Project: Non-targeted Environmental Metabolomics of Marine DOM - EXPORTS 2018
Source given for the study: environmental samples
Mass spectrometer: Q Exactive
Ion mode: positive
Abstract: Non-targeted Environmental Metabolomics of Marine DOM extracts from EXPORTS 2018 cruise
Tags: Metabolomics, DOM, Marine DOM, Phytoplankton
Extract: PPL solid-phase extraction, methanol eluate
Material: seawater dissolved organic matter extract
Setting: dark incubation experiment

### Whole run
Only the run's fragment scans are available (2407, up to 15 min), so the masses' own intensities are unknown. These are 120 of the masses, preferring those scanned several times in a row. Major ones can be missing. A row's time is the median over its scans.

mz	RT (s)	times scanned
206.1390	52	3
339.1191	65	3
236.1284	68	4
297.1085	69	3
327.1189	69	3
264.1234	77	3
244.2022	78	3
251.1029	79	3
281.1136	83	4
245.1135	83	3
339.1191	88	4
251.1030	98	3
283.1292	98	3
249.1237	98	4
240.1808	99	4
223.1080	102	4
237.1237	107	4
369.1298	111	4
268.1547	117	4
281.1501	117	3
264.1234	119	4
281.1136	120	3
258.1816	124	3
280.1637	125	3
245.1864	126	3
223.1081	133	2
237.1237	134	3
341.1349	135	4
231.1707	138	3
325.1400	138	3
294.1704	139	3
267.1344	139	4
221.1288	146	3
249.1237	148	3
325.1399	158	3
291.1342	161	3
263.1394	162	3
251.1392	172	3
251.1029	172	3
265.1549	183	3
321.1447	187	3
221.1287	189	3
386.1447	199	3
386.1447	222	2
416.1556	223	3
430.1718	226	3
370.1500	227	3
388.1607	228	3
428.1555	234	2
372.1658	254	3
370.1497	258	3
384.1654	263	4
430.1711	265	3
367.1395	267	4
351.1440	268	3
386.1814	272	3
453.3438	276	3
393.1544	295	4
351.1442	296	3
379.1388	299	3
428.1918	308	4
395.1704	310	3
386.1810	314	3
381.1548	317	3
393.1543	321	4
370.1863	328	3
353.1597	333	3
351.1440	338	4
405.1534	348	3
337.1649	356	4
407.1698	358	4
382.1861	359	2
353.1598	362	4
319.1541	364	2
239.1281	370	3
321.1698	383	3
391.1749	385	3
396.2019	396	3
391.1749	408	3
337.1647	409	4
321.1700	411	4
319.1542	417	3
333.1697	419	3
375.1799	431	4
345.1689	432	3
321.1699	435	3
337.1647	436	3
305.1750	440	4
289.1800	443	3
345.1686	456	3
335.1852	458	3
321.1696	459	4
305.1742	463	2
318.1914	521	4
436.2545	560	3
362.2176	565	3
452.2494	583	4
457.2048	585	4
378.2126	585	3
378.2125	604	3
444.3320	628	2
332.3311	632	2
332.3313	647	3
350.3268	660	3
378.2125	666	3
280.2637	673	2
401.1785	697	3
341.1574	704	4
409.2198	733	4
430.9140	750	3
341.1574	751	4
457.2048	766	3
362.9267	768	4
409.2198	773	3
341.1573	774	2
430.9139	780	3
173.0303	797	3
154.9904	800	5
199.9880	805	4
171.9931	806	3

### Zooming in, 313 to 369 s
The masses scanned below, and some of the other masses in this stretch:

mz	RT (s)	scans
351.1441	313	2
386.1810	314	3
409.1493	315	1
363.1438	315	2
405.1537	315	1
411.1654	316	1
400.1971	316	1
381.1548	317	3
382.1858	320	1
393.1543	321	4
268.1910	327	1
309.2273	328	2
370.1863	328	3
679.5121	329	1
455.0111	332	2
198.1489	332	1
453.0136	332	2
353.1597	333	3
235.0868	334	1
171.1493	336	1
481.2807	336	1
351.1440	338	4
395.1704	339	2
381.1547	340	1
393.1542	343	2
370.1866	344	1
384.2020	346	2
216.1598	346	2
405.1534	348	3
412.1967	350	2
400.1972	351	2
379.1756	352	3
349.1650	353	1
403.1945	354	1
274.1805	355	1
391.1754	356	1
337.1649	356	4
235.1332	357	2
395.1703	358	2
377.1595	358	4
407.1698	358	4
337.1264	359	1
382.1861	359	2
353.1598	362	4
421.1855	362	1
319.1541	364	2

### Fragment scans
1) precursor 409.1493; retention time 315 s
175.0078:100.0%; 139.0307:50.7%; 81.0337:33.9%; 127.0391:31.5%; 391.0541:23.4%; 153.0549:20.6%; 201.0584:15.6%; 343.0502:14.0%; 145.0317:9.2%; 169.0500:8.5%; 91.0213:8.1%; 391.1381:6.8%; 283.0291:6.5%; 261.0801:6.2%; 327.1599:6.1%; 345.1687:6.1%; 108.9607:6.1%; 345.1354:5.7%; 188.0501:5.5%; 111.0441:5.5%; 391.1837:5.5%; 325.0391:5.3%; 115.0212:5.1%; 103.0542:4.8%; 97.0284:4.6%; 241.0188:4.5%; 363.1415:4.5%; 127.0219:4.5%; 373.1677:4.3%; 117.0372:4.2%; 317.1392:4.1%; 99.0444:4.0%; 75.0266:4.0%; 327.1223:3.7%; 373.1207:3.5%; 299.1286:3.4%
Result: Ion C20H25O9+, likely [M+H]+ of C20H24O9; structure open.
Peak assignments:
- 391.1381 C20H23O8+
- 317.1392 C18H21O5+
- 169.0500 C8H9O4+
- 153.0549 C8H9O3+
- 127.0391 C6H7O3+
- 111.0441 C6H7O2+
- 103.0542 C8H7+
- 99.0444 C5H7O2+
- 97.0284 C5H5O2+
- 81.0337 C5H5O+

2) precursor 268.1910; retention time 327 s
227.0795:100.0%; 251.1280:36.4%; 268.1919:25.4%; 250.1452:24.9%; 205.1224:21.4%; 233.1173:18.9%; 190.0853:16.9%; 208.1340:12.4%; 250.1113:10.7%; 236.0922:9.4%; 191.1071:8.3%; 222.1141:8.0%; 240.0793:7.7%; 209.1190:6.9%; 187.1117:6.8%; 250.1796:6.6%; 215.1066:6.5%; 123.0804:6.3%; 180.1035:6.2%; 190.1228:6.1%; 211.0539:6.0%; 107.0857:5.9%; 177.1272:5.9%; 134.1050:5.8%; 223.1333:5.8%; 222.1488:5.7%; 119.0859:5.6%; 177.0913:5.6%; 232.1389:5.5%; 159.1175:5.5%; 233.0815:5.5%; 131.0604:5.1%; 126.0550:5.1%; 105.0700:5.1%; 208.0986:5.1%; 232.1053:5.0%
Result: Tentative composition C15H26NO3+. The call may need more than this one scan. Some main peaks are unassigned, so the spectrum may be mixed.

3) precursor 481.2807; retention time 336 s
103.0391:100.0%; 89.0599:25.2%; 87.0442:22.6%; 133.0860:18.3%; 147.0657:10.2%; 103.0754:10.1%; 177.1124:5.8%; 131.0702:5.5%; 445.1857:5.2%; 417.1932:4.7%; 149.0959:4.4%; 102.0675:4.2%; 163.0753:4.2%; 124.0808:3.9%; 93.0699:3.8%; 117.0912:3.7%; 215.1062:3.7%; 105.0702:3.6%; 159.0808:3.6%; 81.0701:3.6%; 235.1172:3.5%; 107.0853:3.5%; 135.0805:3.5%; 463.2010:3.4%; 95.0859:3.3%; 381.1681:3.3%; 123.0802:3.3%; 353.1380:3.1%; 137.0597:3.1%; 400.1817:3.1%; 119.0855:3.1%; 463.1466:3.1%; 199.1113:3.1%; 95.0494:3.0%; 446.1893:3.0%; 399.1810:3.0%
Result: Low-mass fragments fit 147.0657 C6H11O4+, 133.0860 C6H13O3+, 131.0702 C6H11O3+, 103.0754 C5H11O2+, 103.0391 C4H7O3+, 89.0599 C4H9O2+, 87.0442 C4H7O2+. Commonly read as 133.0860 (polyethylene glycol unit), 89.0599 (polyethylene glycol unit), though other structures fit. Formula candidates: C26H41O8+ 0.47.

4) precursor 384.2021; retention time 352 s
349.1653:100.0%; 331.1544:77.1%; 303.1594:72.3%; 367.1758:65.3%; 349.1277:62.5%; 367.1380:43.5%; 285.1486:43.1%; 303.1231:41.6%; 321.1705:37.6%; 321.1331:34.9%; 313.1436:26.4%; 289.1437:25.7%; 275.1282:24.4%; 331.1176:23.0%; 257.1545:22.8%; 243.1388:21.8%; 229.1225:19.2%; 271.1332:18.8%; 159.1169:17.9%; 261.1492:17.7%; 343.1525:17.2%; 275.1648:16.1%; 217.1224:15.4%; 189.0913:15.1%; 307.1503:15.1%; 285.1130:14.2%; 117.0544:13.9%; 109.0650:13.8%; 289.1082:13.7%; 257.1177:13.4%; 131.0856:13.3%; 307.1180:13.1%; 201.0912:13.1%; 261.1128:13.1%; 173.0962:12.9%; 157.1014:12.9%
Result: Ion C19H30NO7+, likely [M+NH4]+ of C19H26O7; structure open.
Peak assignments:
- 367.1758 C19H27O7+
- 349.1653 C19H25O6+
- 331.1544 C19H23O5+
- 321.1705 C18H25O5+
- 321.1331 C17H21O6+
- 313.1436 C19H21O4+
- 307.1180 C16H19O6+
- 303.1594 C18H23O4+
- 303.1231 C17H19O5+
- 289.1437 C17H21O4+
- 289.1082 C16H17O5+
- 285.1486 C18H21O3+
- 285.1130 C17H17O4+
- 275.1648 C17H23O3+
- 275.1282 C16H19O4+
- 271.1332 C17H19O3+
- 261.1492 C16H21O3+
- 257.1545 C17H21O2+
- 257.1177 C16H17O3+
- 243.1388 C16H19O2+
- 217.1224 C14H17O2+
- 201.0912 C13H13O2+
- 189.0913 C12H13O2+
- 173.0962 C12H13O+
- 159.1169 C12H15+
- 157.1014 C12H13+
- 131.0856 C10H11+
- 117.0544 C5H9O3+
- 109.0650 C7H9O+

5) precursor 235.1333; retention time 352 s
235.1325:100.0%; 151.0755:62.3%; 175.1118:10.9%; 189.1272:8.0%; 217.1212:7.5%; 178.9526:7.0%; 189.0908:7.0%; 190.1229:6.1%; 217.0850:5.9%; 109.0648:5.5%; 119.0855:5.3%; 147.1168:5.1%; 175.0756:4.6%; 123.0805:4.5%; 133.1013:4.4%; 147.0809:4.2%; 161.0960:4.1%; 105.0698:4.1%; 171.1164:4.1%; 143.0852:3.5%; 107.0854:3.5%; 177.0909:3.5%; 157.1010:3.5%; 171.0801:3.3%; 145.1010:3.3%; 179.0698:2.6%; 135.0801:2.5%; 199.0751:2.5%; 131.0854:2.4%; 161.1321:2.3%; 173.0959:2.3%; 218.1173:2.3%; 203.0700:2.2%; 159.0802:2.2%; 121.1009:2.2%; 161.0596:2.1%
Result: Composition C14H19O3+; not identified further.
Peak assignments:
- 235.1325 precursor
- 189.1272 C13H17O+
- 189.0908 C12H13O2+
- 179.0698 C10H11O3+
- 177.0909 C11H13O2+
- 175.1118 C12H15O+
- 175.0756 C11H11O2+
- 171.1164 C13H15+
- 171.0801 C12H11O+
- 161.0960 C11H13O+
- 157.1010 C12H13+
- 151.0755 C9H11O2+
- 147.1168 C11H15+
- 147.0809 C10H11O+
- 145.1010 C11H13+
- 143.0852 C11H11+
- 135.0801 C9H11O+
- 133.1013 C10H13+
- 119.0855 C9H11+
- 109.0648 C7H9O+
- 107.0854 C8H11+
- 105.0698 C8H9+

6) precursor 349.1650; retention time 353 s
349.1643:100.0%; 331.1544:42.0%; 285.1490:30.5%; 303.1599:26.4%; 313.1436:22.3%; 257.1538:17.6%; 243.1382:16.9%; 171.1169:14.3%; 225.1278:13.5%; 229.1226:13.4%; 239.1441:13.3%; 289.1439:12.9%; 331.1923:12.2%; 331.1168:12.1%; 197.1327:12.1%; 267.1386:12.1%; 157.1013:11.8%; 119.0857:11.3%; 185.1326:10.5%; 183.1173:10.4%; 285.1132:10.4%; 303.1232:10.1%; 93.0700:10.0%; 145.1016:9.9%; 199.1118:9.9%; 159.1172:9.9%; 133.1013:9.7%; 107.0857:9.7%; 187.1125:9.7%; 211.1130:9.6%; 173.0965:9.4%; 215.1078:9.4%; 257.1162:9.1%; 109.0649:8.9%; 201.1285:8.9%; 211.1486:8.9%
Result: Composition C19H25O6+; not identified further.
Peak assignments:
- 349.1643 precursor
- 331.1544 C19H23O5+
- 313.1436 C19H21O4+
- 303.1599 C18H23O4+
- 303.1232 C17H19O5+
- 289.1439 C17H21O4+
- 285.1490 C18H21O3+
- 285.1132 C17H17O4+
- 267.1386 C18H19O2+
- 257.1538 C17H21O2+
- 243.1382 C16H19O2+
- 239.1441 C17H19O+
- 229.1226 C15H17O2+
- 225.1278 C16H17O+
- 215.1078 C14H15O2+
- 211.1486 C16H19+
- 201.1285 C14H17O+
- 199.1118 C14H15O+
- 197.1327 C15H17+
- 187.1125 C13H15O+
- 185.1326 C14H17+
- 183.1173 C14H15+
- 173.0965 C12H13O+
- 171.1169 C13H15+
- 159.1172 C12H15+
- 157.1013 C12H13+
- 145.1016 C11H13+
- 133.1013 C10H13+
- 119.0857 C9H11+
- 109.0649 C7H9O+
- 107.0857 C8H11+
- 93.0700 C7H9+

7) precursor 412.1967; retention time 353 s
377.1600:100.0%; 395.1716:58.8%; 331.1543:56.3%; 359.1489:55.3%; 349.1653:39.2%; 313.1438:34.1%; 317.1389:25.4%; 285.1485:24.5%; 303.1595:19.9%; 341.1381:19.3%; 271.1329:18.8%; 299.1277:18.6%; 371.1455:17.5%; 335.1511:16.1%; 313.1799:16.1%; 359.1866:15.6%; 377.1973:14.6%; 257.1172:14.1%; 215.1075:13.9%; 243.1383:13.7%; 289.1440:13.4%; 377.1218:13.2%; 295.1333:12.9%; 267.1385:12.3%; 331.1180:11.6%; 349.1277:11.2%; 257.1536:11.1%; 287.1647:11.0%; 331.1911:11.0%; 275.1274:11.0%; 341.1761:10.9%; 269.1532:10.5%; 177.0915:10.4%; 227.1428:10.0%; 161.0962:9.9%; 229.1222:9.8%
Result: Ion C20H30NO8+, likely [M+NH4]+ of C20H26O8; structure open.
Peak assignments:
- 377.1600 C20H25O7+
- 359.1489 C20H23O6+
- 349.1653 C19H25O6+
- 349.1277 C18H21O7+
- 341.1381 C20H21O5+
- 331.1543 C19H23O5+
- 331.1180 C18H19O6+
- 317.1389 C18H21O5+
- 313.1438 C19H21O4+
- 303.1595 C18H23O4+
- 299.1277 C18H19O4+
- 295.1333 C19H19O3+
- 289.1440 C17H21O4+
- 287.1647 C18H23O3+
- 285.1485 C18H21O3+
- 275.1274 C16H19O4+
- 271.1329 C17H19O3+
- 269.1532 C18H21O2+
- 267.1385 C18H19O2+
- 257.1536 C17H21O2+
- 243.1383 C16H19O2+
- 229.1222 C15H17O2+
- 227.1428 C16H19O+
- 215.1075 C14H15O2+
- 177.0915 C11H13O2+
- 161.0962 C11H13O+

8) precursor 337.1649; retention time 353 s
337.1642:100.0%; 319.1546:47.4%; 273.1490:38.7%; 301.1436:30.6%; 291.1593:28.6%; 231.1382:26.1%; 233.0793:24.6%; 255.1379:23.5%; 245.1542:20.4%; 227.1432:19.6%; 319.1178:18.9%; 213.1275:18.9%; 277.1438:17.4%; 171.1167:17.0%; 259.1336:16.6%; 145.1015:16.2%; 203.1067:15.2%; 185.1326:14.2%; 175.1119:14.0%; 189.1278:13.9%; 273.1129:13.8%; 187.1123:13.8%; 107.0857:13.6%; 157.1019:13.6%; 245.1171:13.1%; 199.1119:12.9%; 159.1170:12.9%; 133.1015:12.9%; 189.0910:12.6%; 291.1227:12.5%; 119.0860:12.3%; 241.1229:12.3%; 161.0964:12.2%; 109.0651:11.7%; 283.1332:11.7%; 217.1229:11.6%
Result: Composition C18H25O6+; not identified further.
Peak assignments:
- 337.1642 precursor
- 319.1546 C18H23O5+
- 301.1436 C18H21O4+
- 291.1593 C17H23O4+
- 291.1227 C16H19O5+
- 283.1332 C18H19O3+
- 277.1438 C16H21O4+
- 273.1490 C17H21O3+
- 273.1129 C16H17O4+
- 259.1336 C16H19O3+
- 255.1379 C17H19O2+
- 245.1542 C16H21O2+
- 245.1171 C15H17O3+
- 241.1229 C16H17O2+
- 231.1382 C15H19O2+
- 227.1432 C16H19O+
- 217.1229 C14H17O2+
- 213.1275 C15H17O+
- 203.1067 C13H15O2+
- 199.1119 C14H15O+
- 189.1278 C13H17O+
- 189.0910 C12H13O2+
- 187.1123 C13H15O+
- 185.1326 C14H17+
- 175.1119 C12H15O+
- 171.1167 C13H15+
- 161.0964 C11H13O+
- 159.1170 C12H15+
- 157.1019 C12H13+
- 145.1015 C11H13+
- 133.1015 C10H13+
- 119.0860 C9H11+
- 109.0651 C7H9O+
- 107.0857 C8H11+

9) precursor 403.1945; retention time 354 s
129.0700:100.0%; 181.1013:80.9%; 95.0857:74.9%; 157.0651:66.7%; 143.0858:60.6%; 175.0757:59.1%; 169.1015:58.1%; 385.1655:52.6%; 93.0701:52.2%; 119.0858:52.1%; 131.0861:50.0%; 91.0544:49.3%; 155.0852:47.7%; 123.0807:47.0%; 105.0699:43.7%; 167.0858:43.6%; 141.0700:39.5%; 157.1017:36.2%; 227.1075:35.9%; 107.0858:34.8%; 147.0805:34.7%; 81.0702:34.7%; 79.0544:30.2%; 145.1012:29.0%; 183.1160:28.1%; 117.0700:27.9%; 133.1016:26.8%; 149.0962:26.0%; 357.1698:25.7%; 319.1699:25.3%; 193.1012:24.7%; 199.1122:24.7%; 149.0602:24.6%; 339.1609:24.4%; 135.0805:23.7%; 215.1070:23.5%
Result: Low-mass fragments fit 169.1015 C13H13+, 167.0858 C13H11+, 157.1017 C12H13+, 155.0852 C12H11+, 149.0962 C10H13O+, 145.1012 C11H13+, 143.0858 C11H11+, 141.0700 C11H9+, 135.0805 C9H11O+, 133.1016 C10H13+, 131.0861 C10H11+, 129.0700 C10H9+, 119.0858 C9H11+, 117.0700 C9H9+, 107.0858 C8H11+, 105.0699 C8H9+, 95.0857 C7H11+, 93.0701 C7H9+, 91.0544 C7H7+, 81.0702 C6H9+, 79.0544 C6H7+. Commonly read as 91.0544 (benzyl or tropylium), though other structures fit. Formula candidates: C23H31O4S+ 0.45.

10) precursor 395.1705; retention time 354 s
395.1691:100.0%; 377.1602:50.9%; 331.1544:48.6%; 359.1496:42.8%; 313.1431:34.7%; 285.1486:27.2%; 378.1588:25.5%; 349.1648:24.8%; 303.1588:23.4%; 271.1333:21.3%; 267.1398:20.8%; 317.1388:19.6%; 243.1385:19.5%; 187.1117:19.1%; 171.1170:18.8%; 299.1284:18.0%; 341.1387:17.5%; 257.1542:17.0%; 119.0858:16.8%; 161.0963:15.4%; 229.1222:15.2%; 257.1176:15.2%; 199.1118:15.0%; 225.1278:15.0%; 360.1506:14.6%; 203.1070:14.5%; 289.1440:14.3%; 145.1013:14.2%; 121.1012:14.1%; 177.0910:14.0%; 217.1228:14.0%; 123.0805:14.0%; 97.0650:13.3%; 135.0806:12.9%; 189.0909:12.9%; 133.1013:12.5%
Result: Composition C20H27O8+; not identified further. Class: Prenol lipids.
Peak assignments:
- 395.1691 precursor
- 377.1602 C20H25O7+
- 359.1496 C20H23O6+
- 349.1648 C19H25O6+
- 341.1387 C20H21O5+
- 331.1544 C19H23O5+
- 317.1388 C18H21O5+
- 313.1431 C19H21O4+
- 303.1588 C18H23O4+
- 299.1284 C18H19O4+
- 289.1440 C17H21O4+
- 285.1486 C18H21O3+
- 271.1333 C17H19O3+
- 257.1542 C17H21O2+
- 257.1176 C16H17O3+
- 243.1385 C16H19O2+
- 229.1222 C15H17O2+
- 225.1278 C16H17O+
- 217.1228 C14H17O2+
- 203.1070 C13H15O2+
- 199.1118 C14H15O+
- 189.0909 C12H13O2+
- 187.1117 C13H15O+
- 177.0910 C11H13O2+
- 171.1170 C13H15+
- 161.0963 C11H13O+
- 145.1013 C11H13+
- 135.0806 C9H11O+
- 133.1013 C10H13+
- 121.1012 C9H13+
- 119.0858 C9H11+
- 97.0650 C6H9O+

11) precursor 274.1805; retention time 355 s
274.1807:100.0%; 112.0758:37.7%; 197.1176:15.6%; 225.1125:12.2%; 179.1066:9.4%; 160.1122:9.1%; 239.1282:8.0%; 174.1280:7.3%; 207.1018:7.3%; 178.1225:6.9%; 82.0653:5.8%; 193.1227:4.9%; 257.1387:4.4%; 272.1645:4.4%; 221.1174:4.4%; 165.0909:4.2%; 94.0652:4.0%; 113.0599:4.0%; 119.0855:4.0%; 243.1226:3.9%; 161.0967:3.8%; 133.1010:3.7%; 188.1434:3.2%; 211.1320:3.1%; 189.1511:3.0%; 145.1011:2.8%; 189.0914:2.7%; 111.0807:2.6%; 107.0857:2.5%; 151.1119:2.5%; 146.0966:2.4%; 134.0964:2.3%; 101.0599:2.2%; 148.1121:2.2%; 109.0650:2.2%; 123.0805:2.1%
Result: Tentative composition C17H24NO2+.
Peak assignments:
- 274.1807 precursor
- 193.1227 C12H17O2+
- 189.0914 C12H13O2+
- 188.1434 C13H18N+
- 179.1066 C11H15O2+
- 178.1225 C11H16NO+
- 174.1280 C12H16N+
- 165.0909 C10H13O2+
- 161.0967 C11H13O+
- 160.1122 C11H14N+
- 151.1119 C10H15O+
- 148.1121 C10H14N+
- 146.0966 C10H12N+
- 145.1011 C11H13+
- 134.0964 C9H12N+
- 133.1010 C10H13+
- 119.0855 C9H11+
- 113.0599 C6H9O2+
- 112.0758 C6H10NO+
- 111.0807 C7H11O+
- 109.0650 C7H9O+
- 107.0857 C8H11+
- 101.0599 C5H9O2+
- 94.0652 C6H8N+
- 82.0653 C5H8N+

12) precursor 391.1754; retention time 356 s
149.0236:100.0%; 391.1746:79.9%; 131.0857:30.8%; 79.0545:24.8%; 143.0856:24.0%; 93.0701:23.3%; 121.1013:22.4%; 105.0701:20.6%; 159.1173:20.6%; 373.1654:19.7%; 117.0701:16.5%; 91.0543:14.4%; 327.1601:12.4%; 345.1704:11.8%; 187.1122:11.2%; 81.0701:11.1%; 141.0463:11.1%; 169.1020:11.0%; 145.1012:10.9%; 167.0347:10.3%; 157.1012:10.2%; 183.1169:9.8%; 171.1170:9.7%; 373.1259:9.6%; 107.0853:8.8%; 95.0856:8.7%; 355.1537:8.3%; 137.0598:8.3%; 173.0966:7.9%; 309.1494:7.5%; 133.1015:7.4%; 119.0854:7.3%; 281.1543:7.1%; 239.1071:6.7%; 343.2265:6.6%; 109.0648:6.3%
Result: Ion C21H27O7+, likely [M+H]+ of C21H26O7; structure open.
Peak assignments:
- 391.1746 precursor
- 373.1654 C21H25O6+
- 355.1537 C21H23O5+
- 345.1704 C20H25O5+
- 327.1601 C20H23O4+
- 309.1494 C20H21O3+
- 281.1543 C19H21O2+
- 239.1071 C16H15O2+
- 187.1122 C13H15O+
- 183.1169 C14H15+
- 173.0966 C12H13O+
- 171.1170 C13H15+
- 169.1020 C13H13+
- 167.0347 C8H7O4+
- 159.1173 C12H15+
- 157.1012 C12H13+
- 149.0236 C8H5O3+
- 145.1012 C11H13+
- 143.0856 C11H11+
- 137.0598 C8H9O2+
- 133.1015 C10H13+
- 131.0857 C10H11+
- 121.1013 C9H13+
- 119.0854 C9H11+
- 117.0701 C9H9+
- 109.0648 C7H9O+
- 107.0853 C8H11+
- 105.0701 C8H9+
- 95.0856 C7H11+
- 93.0701 C7H9+
- 91.0543 C7H7+
- 81.0701 C6H9+
- 79.0545 C6H7+

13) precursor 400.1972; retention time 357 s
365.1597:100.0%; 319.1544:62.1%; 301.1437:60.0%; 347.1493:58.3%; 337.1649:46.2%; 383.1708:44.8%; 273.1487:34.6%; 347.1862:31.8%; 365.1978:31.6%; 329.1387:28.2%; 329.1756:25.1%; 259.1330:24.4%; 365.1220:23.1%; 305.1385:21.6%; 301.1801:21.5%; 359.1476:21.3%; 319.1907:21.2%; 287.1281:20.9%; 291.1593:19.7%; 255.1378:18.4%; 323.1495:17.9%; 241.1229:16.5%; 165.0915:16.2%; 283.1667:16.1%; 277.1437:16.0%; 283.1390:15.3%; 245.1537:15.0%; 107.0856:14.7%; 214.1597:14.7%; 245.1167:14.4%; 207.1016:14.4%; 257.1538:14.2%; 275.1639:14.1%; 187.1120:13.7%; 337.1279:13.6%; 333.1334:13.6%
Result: Ion C19H30NO8+, likely [M+NH4]+ of C19H26O8; structure open.
Peak assignments:
- 383.1708 C19H27O8+
- 365.1597 C19H25O7+
- 347.1493 C19H23O6+
- 337.1649 C18H25O6+
- 337.1279 C17H21O7+
- 333.1334 C18H21O6+
- 329.1387 C19H21O5+
- 323.1495 C17H23O6+
- 319.1544 C18H23O5+
- 305.1385 C17H21O5+
- 301.1437 C18H21O4+
- 291.1593 C17H23O4+
- 287.1281 C17H19O4+
- 283.1390 C11H23O8+
- 277.1437 C16H21O4+
- 275.1639 C17H23O3+
- 273.1487 C17H21O3+
- 259.1330 C16H19O3+
- 257.1538 C17H21O2+
- 255.1378 C17H19O2+
- 245.1537 C16H21O2+
- 241.1229 C16H17O2+
- 214.1597 C15H20N+
- 207.1016 C12H15O3+
- 187.1120 C13H15O+
- 165.0915 C10H13O2+
- 107.0856 C8H11+

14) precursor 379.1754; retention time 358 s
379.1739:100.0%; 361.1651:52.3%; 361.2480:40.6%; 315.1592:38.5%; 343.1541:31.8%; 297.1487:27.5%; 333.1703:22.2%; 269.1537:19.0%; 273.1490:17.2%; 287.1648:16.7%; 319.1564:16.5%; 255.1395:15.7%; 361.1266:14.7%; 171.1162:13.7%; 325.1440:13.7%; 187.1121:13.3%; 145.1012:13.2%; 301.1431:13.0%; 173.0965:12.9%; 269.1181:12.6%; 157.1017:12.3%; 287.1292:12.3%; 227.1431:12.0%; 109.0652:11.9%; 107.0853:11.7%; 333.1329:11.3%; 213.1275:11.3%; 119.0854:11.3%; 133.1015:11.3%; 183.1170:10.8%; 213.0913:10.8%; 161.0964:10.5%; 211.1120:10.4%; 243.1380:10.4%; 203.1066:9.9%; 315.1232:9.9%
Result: Ion C20H27O7+, likely [M+H]+ of C20H26O7; structure open.
Peak assignments:
- 379.1739 precursor
- 361.1651 C20H25O6+
- 343.1541 C20H23O5+
- 333.1703 C19H25O5+
- 333.1329 C18H21O6+
- 325.1440 C20H21O4+
- 315.1592 C19H23O4+
- 315.1232 C18H19O5+
- 301.1431 C18H21O4+
- 297.1487 C19H21O3+
- 287.1648 C18H23O3+
- 273.1490 C17H21O3+
- 269.1537 C18H21O2+
- 269.1181 C17H17O3+
- 243.1380 C16H19O2+
- 227.1431 C16H19O+
- 213.1275 C15H17O+
- 213.0913 C14H13O2+
- 211.1120 C15H15O+
- 203.1066 C13H15O2+
- 187.1121 C13H15O+
- 183.1170 C14H15+
- 173.0965 C12H13O+
- 171.1162 C13H15+
- 161.0964 C11H13O+
- 157.1017 C12H13+
- 145.1012 C11H13+
- 133.1015 C10H13+
- 119.0854 C9H11+
- 109.0652 C7H9O+
- 107.0853 C8H11+

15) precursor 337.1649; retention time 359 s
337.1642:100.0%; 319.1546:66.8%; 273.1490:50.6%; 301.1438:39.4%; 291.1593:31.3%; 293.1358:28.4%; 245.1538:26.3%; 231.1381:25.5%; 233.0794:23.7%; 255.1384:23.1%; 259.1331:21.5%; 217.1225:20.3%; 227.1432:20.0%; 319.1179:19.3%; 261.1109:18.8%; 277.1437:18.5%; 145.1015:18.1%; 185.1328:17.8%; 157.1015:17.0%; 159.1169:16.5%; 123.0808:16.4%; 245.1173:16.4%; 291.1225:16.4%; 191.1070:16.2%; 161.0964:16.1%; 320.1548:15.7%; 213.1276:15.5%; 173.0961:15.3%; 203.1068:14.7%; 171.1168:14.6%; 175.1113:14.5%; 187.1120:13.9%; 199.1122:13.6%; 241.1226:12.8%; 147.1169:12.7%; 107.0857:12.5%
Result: Composition C18H25O6+; not identified further.
Peak assignments:
- 337.1642 precursor
- 319.1546 C18H23O5+
- 301.1438 C18H21O4+
- 291.1593 C17H23O4+
- 291.1225 C16H19O5+
- 277.1437 C16H21O4+
- 273.1490 C17H21O3+
- 259.1331 C16H19O3+
- 255.1384 C17H19O2+
- 245.1538 C16H21O2+
- 245.1173 C15H17O3+
- 241.1226 C16H17O2+
- 231.1381 C15H19O2+
- 227.1432 C16H19O+
- 217.1225 C14H17O2+
- 213.1276 C15H17O+
- 203.1068 C13H15O2+
- 199.1122 C14H15O+
- 191.1070 C12H15O2+
- 187.1120 C13H15O+
- 185.1328 C14H17+
- 175.1113 C12H15O+
- 173.0961 C12H13O+
- 171.1168 C13H15+
- 161.0964 C11H13O+
- 159.1169 C12H15+
- 157.1015 C12H13+
- 147.1169 C11H15+
- 145.1015 C11H13+
- 107.0857 C8H11+

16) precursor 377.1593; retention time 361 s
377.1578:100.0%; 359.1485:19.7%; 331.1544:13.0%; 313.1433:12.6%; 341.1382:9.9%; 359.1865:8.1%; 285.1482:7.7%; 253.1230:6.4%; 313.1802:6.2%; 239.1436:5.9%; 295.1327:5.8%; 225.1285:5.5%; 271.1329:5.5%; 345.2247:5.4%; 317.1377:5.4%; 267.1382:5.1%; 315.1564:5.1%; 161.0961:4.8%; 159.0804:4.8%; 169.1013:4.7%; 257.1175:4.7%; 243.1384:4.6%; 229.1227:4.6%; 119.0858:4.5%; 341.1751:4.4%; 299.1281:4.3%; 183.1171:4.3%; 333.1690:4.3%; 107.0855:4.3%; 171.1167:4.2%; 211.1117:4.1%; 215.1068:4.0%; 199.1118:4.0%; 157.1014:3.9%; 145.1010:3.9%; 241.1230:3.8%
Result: Composition C20H25O7+; not identified further.
Peak assignments:
- 377.1578 precursor
- 359.1485 C20H23O6+
- 341.1382 C20H21O5+
- 333.1690 C19H25O5+
- 331.1544 C19H23O5+
- 317.1377 C18H21O5+
- 313.1433 C19H21O4+
- 299.1281 C18H19O4+
- 295.1327 C19H19O3+
- 285.1482 C18H21O3+
- 271.1329 C17H19O3+
- 267.1382 C18H19O2+
- 257.1175 C16H17O3+
- 253.1230 C17H17O2+
- 243.1384 C16H19O2+
- 241.1230 C16H17O2+
- 239.1436 C17H19O+
- 229.1227 C15H17O2+
- 225.1285 C16H17O+
- 215.1068 C14H15O2+
- 211.1117 C15H15O+
- 199.1118 C14H15O+
- 183.1171 C14H15+
- 171.1167 C13H15+
- 169.1013 C13H13+
- 161.0961 C11H13O+
- 159.0804 C11H11O+
- 157.1014 C12H13+
- 145.1010 C11H13+
- 119.0858 C9H11+
- 107.0855 C8H11+

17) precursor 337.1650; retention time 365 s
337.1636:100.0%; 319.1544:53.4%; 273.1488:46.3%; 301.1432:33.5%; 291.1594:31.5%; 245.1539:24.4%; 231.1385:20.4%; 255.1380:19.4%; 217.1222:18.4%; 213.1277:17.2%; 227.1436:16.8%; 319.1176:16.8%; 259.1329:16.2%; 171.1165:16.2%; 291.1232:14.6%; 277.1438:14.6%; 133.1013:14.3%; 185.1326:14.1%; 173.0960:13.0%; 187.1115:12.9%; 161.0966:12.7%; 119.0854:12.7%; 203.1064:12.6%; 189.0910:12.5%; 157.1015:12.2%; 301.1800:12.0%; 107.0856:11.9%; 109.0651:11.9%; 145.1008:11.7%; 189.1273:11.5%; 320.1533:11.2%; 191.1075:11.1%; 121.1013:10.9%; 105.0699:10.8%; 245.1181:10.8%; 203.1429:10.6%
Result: Ion C18H25O6+, likely [M+H]+ of C18H24O6; structure open.
Peak assignments:
- 337.1636 precursor
- 319.1544 C18H23O5+
- 301.1432 C18H21O4+
- 291.1594 C17H23O4+
- 291.1232 C16H19O5+
- 277.1438 C16H21O4+
- 273.1488 C17H21O3+
- 259.1329 C16H19O3+
- 255.1380 C17H19O2+
- 245.1539 C16H21O2+
- 245.1181 C15H17O3+
- 231.1385 C15H19O2+
- 227.1436 C16H19O+
- 217.1222 C14H17O2+
- 213.1277 C15H17O+
- 203.1429 C14H19O+
- 203.1064 C13H15O2+
- 191.1075 C12H15O2+
- 189.1273 C13H17O+
- 189.0910 C12H13O2+
- 187.1115 C13H15O+
- 185.1326 C14H17+
- 173.0960 C12H13O+
- 171.1165 C13H15+
- 161.0966 C11H13O+
- 157.1015 C12H13+
- 145.1008 C11H13+
- 133.1013 C10H13+
- 121.1013 C9H13+
- 119.0854 C9H11+
- 109.0651 C7H9O+
- 107.0856 C8H11+
- 105.0699 C8H9+

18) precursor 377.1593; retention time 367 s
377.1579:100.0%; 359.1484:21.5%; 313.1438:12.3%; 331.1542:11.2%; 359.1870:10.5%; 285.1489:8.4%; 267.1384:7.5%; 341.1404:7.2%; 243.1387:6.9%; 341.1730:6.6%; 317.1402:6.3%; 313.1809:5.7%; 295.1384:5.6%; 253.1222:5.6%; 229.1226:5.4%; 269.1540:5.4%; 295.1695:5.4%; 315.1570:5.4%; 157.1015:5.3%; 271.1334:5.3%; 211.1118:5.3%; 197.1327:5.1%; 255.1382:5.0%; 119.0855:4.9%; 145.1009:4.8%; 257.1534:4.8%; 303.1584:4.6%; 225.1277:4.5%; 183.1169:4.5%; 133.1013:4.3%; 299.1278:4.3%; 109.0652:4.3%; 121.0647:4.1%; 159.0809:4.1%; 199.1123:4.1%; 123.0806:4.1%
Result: Composition C20H25O7+; not identified further.
Peak assignments:
- 377.1579 precursor
- 359.1484 C20H23O6+
- 331.1542 C19H23O5+
- 313.1438 C19H21O4+
- 303.1584 C18H23O4+
- 299.1278 C18H19O4+
- 285.1489 C18H21O3+
- 271.1334 C17H19O3+
- 269.1540 C18H21O2+
- 267.1384 C18H19O2+
- 257.1534 C17H21O2+
- 255.1382 C17H19O2+
- 253.1222 C17H17O2+
- 243.1387 C16H19O2+
- 229.1226 C15H17O2+
- 225.1277 C16H17O+
- 211.1118 C15H15O+
- 199.1123 C14H15O+
- 197.1327 C15H17+
- 183.1169 C14H15+
- 159.0809 C11H11O+
- 157.1015 C12H13+
- 145.1009 C11H13+
- 133.1013 C10H13+
- 121.0647 C8H9O+
- 119.0855 C9H11+
- 109.0652 C7H9O+

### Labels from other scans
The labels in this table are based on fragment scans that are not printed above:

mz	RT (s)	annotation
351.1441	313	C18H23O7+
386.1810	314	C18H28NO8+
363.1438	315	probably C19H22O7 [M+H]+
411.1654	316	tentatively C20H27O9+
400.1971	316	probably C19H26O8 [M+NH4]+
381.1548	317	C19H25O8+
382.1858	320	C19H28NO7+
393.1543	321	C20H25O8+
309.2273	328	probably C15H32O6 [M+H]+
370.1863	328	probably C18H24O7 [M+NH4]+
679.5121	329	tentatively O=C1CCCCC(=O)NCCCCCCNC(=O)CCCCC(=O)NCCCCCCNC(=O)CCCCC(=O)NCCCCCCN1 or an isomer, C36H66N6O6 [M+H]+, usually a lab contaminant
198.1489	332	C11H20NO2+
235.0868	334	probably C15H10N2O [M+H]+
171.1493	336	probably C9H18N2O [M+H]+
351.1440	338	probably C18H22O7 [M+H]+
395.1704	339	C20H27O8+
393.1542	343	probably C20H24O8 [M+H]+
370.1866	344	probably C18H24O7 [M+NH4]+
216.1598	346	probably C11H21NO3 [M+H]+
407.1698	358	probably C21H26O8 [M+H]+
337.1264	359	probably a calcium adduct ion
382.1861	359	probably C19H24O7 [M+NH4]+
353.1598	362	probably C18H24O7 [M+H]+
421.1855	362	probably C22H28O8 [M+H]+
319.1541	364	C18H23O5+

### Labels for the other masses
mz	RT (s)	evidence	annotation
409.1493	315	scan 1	probably C20H24O9 [M+H]+
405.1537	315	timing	probably [M+Na]+ of the molecule that gives 400.1971 (C19H26O8)
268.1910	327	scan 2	tentatively C15H26NO3+ (the spectrum may be mixed)
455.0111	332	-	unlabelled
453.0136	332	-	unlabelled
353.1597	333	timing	probably [M+H]+ of the molecule that gives 370.1863 (C18H24O7)
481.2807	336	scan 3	unlabelled
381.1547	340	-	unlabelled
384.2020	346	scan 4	probably C19H26O7 [M+NH4]+
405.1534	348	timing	probably [M+Na]+ of the molecule that gives 400.1972 (C19H26O8)
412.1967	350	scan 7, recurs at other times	probably C20H26O8 [M+NH4]+ (perhaps background, or a peak's tail)
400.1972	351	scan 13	probably C19H26O8 [M+NH4]+
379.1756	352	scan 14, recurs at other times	probably C20H26O7 [M+H]+ (perhaps background, or a peak's tail)
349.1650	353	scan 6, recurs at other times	C19H25O6+ (perhaps background, or a peak's tail)
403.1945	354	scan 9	unlabelled
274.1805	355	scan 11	tentatively C17H24NO2+
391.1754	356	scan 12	probably C21H26O7 [M+H]+
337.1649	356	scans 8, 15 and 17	probably C18H24O6 [M+H]+
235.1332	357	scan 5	C14H19O3+
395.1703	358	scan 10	C20H27O8+
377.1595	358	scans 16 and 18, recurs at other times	C20H25O7+ (perhaps background, or a peak's tail)

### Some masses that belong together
- At 316 s, 2 masses probably come from one molecule, C19H26O8: 400.1971 [M+NH4]+ and 405.1537 [M+Na]+.
- At 328 s, 2 masses probably come from one molecule, C18H24O7: 370.1863 [M+NH4]+ and 353.1597 [M+H]+.
- At 351 s, 2 masses probably come from one molecule, C19H26O8: 400.1972 [M+NH4]+ and 405.1534 [M+Na]+.